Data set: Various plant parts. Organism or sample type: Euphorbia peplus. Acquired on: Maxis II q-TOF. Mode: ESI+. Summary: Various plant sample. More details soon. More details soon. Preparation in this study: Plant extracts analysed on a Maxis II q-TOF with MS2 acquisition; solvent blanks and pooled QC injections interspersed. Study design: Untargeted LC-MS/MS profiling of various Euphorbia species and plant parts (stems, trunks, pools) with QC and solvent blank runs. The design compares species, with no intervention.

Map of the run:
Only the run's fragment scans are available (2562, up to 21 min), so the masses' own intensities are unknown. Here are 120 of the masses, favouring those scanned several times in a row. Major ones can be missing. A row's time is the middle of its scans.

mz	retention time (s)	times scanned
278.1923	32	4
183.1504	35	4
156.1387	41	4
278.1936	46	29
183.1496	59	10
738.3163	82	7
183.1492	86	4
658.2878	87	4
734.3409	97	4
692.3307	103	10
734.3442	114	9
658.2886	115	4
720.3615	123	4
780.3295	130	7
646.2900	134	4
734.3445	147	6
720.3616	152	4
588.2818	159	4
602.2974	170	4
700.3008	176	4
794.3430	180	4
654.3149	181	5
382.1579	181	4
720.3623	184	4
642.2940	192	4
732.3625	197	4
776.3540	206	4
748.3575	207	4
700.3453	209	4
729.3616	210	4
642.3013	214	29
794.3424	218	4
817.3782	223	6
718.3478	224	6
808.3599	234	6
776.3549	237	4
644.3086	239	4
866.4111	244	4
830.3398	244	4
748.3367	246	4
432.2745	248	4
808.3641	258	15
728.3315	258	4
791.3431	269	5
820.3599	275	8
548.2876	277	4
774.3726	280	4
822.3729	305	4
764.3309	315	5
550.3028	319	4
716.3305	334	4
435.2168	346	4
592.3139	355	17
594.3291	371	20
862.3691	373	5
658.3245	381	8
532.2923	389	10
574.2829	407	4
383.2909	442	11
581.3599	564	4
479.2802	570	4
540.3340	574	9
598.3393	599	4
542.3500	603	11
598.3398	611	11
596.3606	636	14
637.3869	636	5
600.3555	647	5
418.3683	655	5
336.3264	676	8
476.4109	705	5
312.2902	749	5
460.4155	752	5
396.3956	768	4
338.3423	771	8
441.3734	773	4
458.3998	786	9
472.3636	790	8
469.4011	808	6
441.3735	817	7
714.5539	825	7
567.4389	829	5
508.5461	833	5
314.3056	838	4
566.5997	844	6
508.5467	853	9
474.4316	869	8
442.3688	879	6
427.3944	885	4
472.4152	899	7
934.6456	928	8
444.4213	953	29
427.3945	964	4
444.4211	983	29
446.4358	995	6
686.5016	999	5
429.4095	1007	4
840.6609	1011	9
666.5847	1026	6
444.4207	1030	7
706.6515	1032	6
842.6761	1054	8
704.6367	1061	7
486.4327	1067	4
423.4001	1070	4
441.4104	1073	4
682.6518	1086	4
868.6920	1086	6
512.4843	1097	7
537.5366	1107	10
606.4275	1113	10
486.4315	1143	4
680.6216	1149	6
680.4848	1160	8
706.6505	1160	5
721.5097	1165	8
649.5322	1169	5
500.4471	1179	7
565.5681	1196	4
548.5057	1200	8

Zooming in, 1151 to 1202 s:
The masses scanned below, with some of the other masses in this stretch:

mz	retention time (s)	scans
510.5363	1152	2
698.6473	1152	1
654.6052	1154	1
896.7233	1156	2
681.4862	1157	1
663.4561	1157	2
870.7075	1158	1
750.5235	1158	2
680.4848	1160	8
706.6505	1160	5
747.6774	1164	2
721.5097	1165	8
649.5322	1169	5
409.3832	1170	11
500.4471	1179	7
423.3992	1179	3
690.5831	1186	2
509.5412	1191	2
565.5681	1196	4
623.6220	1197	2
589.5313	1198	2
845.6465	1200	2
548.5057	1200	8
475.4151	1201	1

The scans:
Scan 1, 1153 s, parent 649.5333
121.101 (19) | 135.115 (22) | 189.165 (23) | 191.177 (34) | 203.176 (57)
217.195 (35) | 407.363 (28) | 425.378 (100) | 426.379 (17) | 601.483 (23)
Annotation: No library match. Formula: undetermined.

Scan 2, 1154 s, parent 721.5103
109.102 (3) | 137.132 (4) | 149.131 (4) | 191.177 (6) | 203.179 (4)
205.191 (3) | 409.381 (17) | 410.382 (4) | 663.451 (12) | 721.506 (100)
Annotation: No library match. Formula: undetermined. Fragments with one fitting formula: 109.102 C8H13+.

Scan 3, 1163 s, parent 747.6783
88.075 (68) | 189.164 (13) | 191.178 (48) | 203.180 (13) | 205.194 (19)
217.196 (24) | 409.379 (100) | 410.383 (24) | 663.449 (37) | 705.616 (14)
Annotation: Best ion formula, uncertain: C50H87N2O2+. Another ion of the same compound would help confirm this. Estimated probability 0.50.
Peaks:
88.075: C4H10NO+
189.164: C14H21+
191.178: C14H23+
203.180: C15H23+
205.194: C15H25+
217.196: C16H25+

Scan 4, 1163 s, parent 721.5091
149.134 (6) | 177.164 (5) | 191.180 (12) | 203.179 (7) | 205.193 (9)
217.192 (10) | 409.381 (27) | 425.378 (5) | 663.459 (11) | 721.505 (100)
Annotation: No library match. Formula: undetermined. Fragments with one fitting formula: 149.134 C11H17+.

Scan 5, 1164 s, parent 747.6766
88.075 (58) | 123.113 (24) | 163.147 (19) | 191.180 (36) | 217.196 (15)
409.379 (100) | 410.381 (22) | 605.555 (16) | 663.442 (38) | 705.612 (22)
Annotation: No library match. Formula: undetermined. Fragments with one fitting formula: 88.075 C4H10NO+.

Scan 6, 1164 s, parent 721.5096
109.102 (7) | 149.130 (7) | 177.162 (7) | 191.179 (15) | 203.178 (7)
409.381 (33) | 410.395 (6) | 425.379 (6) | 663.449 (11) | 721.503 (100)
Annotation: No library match. Formula: undetermined. Fragments with one fitting formula: 109.102 C8H13+.

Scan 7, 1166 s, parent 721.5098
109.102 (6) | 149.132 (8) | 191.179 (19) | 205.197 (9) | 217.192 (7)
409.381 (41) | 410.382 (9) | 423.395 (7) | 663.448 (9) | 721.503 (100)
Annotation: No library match. Formula: undetermined. Fragments with one fitting formula: 109.102 C8H13+.

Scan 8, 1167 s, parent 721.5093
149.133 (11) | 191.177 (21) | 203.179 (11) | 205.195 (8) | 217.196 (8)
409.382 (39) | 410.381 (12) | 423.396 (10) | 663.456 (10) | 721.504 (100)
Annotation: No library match. Formula: undetermined. Fragments with one fitting formula: 149.133 C11H17+.

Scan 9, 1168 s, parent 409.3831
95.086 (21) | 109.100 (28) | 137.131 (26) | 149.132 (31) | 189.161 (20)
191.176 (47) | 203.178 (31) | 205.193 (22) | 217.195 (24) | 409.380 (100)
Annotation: The ion is C30H49+. Estimated probability 1.00.
Possible structures (probability):
beta-amyrin, CC1(C)CCC2(C)CCC3(C)C(=CCC4C5(C)CCC(O)C(C)(C)C5CCC43C)C2C1 as [M+H-H2O]+ 0.07
Dammarenediol II, CC(C)=CCCC(C)(O)C1CCC2(C)C1CCC1C3(C)CCC(O)C(C)(C)C3CCC12C as [M+H-2H2O]+ 0.06
something else 0.87
Peaks:
95.086: C7H11+
109.100: C8H13+
137.131: C10H17+
149.132: C11H17+
189.161: C14H21+
203.178: C15H23+
205.193: C15H25+
217.195: C16H25+
409.380: C30H49+ precursor

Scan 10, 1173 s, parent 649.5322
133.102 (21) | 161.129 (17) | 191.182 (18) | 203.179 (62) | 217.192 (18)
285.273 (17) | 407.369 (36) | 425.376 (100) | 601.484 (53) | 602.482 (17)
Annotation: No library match. Formula: undetermined.

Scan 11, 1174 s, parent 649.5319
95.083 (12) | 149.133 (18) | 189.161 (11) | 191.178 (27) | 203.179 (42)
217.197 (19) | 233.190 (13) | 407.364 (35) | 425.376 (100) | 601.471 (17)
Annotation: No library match. Candidate ion formulas, none certain: C42H69N2O3+ 0.12. Fragments with one fitting formula: 149.133 C11H17+.

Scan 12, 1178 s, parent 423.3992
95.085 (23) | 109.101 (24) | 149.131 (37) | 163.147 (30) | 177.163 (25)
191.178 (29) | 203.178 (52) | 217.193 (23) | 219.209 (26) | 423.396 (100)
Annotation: Best ion formula, uncertain: C31H51+. Estimated probability 0.81.
Peaks:
95.085: C7H11+
109.101: C8H13+
149.131: C11H17+
163.147: C12H19+
177.163: C13H21+
191.178: C14H23+
203.178: C15H23+
217.193: C16H25+
219.209: C16H27+
423.396: C31H51+ precursor

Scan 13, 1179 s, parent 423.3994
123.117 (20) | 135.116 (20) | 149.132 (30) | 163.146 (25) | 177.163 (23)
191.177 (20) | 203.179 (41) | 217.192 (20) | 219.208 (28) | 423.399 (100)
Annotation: Best ion formula, uncertain: C31H51+. Estimated probability 0.81.
Peaks:
123.117: C9H15+
135.116: C10H15+
149.132: C11H17+
163.146: C12H19+
177.163: C13H21+
191.177: C14H23+
203.179: C15H23+
217.192: C16H25+
219.208: C16H27+
423.399: C31H51+ precursor

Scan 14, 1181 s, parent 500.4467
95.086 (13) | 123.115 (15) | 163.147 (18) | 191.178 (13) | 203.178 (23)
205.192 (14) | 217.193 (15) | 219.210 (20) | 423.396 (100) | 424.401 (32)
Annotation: C33H58NO2+; most likely C33H54O2 as [M+NH4]+. No structure assigned. Estimated probability 0.96.
Peaks:
95.086: C7H11+
123.115: C9H15+
163.147: C12H19+
191.178: C14H23+
203.178: C15H23+
205.192: C15H25+
217.193: C16H25+
219.210: C16H27+
423.396: C31H51+ loss of C2H7NO2

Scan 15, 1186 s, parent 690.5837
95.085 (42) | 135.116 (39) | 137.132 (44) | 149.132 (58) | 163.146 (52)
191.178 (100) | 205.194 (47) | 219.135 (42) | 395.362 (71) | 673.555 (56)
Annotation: C46H76NO3+; most likely C46H72O3 as [M+NH4]+. No structure assigned. Estimated probability 0.79. Likely class: Prenol lipids.
Possible structures for C46H72O3 [M+NH4]+ (probability):
CCCCCC=CCC=CCCCCCCCC(=O)Oc1cc2c(c(C)c1C)OC(C)(CCC=C(C)CCC=C(C)CCC=C(C)C)CC2 (in silico) 0.11
CCCCCC=CCC=CCCCCCCCC(=O)Oc1cc(C)c2c(c1C)CCC(C)(CCC=C(C)CCC=C(C)CCC=C(C)C)O2 (in silico) 0.04
something else 0.85
Peaks:
95.085: C7H11+
135.116: C10H15+
137.132: C10H17+
149.132: C11H17+
163.146: C12H19+
191.178: C14H23+
205.194: C15H25+
219.135: C14H19O2+
395.362: C29H47+
673.555: C46H73O3+ loss of NH3

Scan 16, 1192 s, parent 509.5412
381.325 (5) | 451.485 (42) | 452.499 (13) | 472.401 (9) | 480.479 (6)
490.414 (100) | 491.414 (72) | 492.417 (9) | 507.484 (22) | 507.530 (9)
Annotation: Best ion formula, uncertain: C33H69N2O+. Another ion of the same compound would help confirm this. Much of the strong signal is not assigned to this ion.

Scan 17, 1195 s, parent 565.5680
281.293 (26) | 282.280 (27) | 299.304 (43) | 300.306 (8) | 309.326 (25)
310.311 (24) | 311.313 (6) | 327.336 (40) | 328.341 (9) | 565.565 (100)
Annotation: [M+H]+ of C36H72N2O2; probably N-[2-(hexadecanoylamino)ethyl]octadecanamide, CCCCCCCCCCCCCCCCCC(=O)NCCNC(=O)CCCCCCCCCCCCCCC or a near isomer. Estimated probability 0.71.
Peaks:
281.293: C18H37N2+
282.280: C18H36NO+
299.304: C18H39N2O+
309.326: C20H41N2+
310.311: C20H40NO+
327.336: C20H43N2O+
565.565: C36H73N2O2+ precursor

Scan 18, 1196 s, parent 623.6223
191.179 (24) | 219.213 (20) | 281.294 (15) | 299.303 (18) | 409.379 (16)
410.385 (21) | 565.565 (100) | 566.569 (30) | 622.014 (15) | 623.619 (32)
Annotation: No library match. Candidate ion formulas, none certain: C43H79N2+ 0.15.

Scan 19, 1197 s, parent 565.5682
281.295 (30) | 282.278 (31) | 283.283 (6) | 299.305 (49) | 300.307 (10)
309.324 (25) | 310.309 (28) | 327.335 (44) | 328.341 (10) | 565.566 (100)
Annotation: [M+H]+ of C36H72N2O2; probably N-[2-(hexadecanoylamino)ethyl]octadecanamide, CCCCCCCCCCCCCCCCCC(=O)NCCNC(=O)CCCCCCCCCCCCCCC or a near isomer. Estimated probability 0.72.
Peaks:
281.295: C18H37N2+
282.278: C18H36NO+
299.305: C18H39N2O+
309.324: C20H41N2+
310.309: C20H40NO+
327.335: C20H43N2O+
565.566: C36H73N2O2+ precursor

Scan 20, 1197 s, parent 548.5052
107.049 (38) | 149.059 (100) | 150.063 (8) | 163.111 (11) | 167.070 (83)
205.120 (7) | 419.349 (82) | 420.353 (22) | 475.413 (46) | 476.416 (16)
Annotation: [M+NH4]+ of C35H62O3; probably Irganox 1076, CCCCCCCCCCCCCCCCCCOC(=O)CCc1cc(C(C)(C)C)c(O)c(C(C)(C)C)c1 or a near isomer. Estimated probability 0.72. Likely class: Fatty Acyls.
Peaks:
107.049: C7H7O+
149.059: C9H9O2+
163.111: C11H15O+
167.070: C9H11O3+
205.120: C13H17O2+
419.349: C27H47O3+
475.413: C31H55O3+ loss of C4H11N

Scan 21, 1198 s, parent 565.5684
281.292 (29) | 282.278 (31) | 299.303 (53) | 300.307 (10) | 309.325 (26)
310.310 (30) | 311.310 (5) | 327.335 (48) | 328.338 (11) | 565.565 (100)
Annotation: [M+H]+ of C36H72N2O2; probably N-[2-(hexadecanoylamino)ethyl]octadecanamide, CCCCCCCCCCCCCCCCCC(=O)NCCNC(=O)CCCCCCCCCCCCCCC or a near isomer. Estimated probability 0.72.
Peaks:
281.292: C18H37N2+
282.278: C18H36NO+
299.303: C18H39N2O+
309.325: C20H41N2+
310.310: C20H40NO+
327.335: C20H43N2O+
565.565: C36H73N2O2+ precursor

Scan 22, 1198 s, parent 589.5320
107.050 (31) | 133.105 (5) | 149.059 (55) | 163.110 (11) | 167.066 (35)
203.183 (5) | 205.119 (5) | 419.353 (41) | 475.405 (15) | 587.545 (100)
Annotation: The ion is C37H69N2O3+. Another ion of the same compound would help confirm this. Estimated probability 0.96.
Peaks:
107.050: C7H7O+
149.059: C9H9O2+
163.110: C11H15O+
205.119: C13H17O2+
419.353: C27H47O3+

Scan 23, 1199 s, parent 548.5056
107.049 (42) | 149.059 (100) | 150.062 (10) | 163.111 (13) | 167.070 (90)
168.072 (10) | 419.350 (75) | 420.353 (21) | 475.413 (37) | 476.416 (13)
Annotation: [M+NH4]+ of C35H62O3; probably Irganox 1076, CCCCCCCCCCCCCCCCCCOC(=O)CCc1cc(C(C)(C)C)c(O)c(C(C)(C)C)c1 or a near isomer. Estimated probability 0.72.
Peaks:
107.049: C7H7O+
149.059: C9H9O2+
163.111: C11H15O+
167.070: C9H11O3+
419.350: C27H47O3+
475.413: C31H55O3+ loss of C4H11N

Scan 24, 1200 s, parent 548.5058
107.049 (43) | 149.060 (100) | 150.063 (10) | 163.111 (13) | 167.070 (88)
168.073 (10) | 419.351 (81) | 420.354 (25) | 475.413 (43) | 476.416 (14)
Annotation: [M+NH4]+ of C35H62O3; probably Irganox 1076, CCCCCCCCCCCCCCCCCCOC(=O)CCc1cc(C(C)(C)C)c(O)c(C(C)(C)C)c1 or a near isomer. Estimated probability 0.72. Likely class: Fatty Acyls.
Peaks:
107.049: C7H7O+
149.060: C9H9O2+
163.111: C11H15O+
167.070: C9H11O3+
419.351: C27H47O3+
475.413: C31H55O3+ loss of C4H11N

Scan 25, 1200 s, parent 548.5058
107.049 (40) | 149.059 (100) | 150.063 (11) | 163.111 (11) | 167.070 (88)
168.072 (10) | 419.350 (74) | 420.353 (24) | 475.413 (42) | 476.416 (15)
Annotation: [M+NH4]+ of C35H62O3; probably Irganox 1076, CCCCCCCCCCCCCCCCCCOC(=O)CCc1cc(C(C)(C)C)c(O)c(C(C)(C)C)c1 or a near isomer. Estimated probability 0.72. Likely class: Fatty Acyls.
Peaks:
107.049: C7H7O+
149.059: C9H9O2+
163.111: C11H15O+
167.070: C9H11O3+
419.350: C27H47O3+
475.413: C31H55O3+ loss of C4H11N

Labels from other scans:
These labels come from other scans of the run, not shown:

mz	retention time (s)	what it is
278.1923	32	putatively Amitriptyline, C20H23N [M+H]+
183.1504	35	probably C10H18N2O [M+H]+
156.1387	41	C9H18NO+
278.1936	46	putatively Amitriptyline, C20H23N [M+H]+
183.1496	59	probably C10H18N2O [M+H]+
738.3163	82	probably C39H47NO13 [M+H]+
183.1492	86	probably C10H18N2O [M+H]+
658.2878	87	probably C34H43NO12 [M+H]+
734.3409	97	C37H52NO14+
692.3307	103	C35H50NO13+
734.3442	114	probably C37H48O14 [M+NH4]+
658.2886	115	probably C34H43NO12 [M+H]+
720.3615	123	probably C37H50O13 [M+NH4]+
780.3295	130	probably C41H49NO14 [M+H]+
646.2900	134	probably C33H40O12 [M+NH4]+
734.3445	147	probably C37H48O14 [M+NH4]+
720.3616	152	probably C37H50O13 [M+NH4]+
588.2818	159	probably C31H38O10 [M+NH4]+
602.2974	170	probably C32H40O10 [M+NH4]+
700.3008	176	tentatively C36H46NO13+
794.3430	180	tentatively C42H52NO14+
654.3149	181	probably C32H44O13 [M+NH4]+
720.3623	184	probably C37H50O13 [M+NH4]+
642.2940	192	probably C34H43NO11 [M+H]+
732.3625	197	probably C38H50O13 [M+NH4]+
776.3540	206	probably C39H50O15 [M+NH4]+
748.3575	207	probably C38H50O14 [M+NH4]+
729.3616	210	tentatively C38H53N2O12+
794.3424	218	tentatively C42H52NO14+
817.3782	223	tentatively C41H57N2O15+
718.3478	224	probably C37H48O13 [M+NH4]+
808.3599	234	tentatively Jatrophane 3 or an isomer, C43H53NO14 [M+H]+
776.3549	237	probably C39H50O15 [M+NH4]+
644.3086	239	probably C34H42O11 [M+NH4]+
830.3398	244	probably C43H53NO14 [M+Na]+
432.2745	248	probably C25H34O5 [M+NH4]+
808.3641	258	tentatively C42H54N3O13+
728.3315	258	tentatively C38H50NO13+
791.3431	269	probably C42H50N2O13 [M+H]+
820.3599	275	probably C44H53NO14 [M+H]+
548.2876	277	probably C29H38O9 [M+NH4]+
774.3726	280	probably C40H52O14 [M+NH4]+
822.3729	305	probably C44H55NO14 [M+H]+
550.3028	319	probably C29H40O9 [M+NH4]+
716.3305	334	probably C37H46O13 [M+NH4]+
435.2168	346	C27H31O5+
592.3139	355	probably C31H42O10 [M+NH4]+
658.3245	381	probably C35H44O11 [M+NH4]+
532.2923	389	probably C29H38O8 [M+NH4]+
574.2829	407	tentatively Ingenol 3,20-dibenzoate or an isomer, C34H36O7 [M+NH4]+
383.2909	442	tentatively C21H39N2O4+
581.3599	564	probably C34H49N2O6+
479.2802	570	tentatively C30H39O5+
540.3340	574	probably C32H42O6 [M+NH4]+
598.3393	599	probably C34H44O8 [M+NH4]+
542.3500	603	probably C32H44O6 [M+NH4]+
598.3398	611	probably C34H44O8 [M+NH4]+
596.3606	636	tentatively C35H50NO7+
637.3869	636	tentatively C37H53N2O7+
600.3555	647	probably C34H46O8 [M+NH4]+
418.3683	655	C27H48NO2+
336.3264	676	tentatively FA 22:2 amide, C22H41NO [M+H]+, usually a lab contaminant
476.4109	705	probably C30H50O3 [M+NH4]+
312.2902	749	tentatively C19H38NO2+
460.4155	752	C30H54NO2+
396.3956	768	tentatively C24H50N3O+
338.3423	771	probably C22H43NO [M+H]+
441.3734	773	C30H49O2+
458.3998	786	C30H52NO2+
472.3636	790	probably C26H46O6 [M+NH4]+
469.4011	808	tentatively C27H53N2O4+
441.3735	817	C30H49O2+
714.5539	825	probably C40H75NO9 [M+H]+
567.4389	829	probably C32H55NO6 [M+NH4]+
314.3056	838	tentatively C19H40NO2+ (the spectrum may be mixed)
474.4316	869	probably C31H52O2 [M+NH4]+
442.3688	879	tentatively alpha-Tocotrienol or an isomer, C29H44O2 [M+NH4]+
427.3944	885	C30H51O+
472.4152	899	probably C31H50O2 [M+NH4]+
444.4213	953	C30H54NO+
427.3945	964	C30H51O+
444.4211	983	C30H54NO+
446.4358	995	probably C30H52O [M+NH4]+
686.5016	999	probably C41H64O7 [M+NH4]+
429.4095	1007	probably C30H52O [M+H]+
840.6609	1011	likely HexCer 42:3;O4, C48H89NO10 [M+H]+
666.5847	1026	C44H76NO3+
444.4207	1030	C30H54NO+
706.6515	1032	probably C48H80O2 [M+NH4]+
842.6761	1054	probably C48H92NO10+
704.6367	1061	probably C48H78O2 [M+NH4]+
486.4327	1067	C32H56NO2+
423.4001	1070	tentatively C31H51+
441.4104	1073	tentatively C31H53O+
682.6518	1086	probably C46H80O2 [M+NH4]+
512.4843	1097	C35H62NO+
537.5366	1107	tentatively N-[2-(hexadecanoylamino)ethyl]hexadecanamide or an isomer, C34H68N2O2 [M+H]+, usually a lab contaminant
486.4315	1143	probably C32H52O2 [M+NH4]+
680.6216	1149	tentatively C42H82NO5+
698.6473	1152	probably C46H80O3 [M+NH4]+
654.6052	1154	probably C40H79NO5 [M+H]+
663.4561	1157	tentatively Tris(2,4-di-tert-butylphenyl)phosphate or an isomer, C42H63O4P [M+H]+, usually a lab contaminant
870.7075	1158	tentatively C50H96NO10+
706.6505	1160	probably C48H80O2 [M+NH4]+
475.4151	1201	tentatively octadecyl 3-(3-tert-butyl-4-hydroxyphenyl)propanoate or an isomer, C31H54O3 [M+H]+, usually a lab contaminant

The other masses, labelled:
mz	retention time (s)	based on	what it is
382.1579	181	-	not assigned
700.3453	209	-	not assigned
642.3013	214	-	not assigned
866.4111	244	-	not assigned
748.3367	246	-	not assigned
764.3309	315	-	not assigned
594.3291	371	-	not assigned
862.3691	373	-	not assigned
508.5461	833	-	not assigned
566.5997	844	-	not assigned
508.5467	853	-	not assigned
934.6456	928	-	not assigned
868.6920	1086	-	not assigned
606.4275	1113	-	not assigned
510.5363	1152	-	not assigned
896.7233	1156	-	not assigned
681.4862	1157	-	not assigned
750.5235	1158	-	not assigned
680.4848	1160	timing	probably [M+NH4]+ of the molecule that gives 663.4561 (tentatively Tris(2,4-di-tert-butylphenyl)phosphate or an isomer), usually a lab contaminant
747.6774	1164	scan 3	tentatively C50H87N2O2+
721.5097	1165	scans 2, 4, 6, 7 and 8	not assigned
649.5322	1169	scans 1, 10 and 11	not assigned
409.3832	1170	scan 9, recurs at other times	C30H49+ (perhaps background, or a peak's tail)
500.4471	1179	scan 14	probably C33H54O2 [M+NH4]+
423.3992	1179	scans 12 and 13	tentatively C31H51+
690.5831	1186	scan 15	probably C46H72O3 [M+NH4]+
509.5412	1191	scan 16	tentatively C33H69N2O+ (the spectrum may be mixed)
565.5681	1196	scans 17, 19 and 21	likely N-[2-(hexadecanoylamino)ethyl]octadecanamide or an isomer, C36H72N2O2 [M+H]+, usually a lab contaminant
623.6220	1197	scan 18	not assigned
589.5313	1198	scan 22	probably C37H69N2O3+
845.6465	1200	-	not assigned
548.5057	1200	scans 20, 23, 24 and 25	likely Irganox 1076 or an isomer, C35H62O3 [M+NH4]+, usually a lab contaminant

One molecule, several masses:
- At 1157 s, 2 masses probably come from one molecule, tentatively Tris(2,4-di-tert-butylphenyl)phosphate or an isomer (C42H63O4P), usually a lab contaminant: 663.4561 [M+H]+ and 680.4848 [M+NH4]+.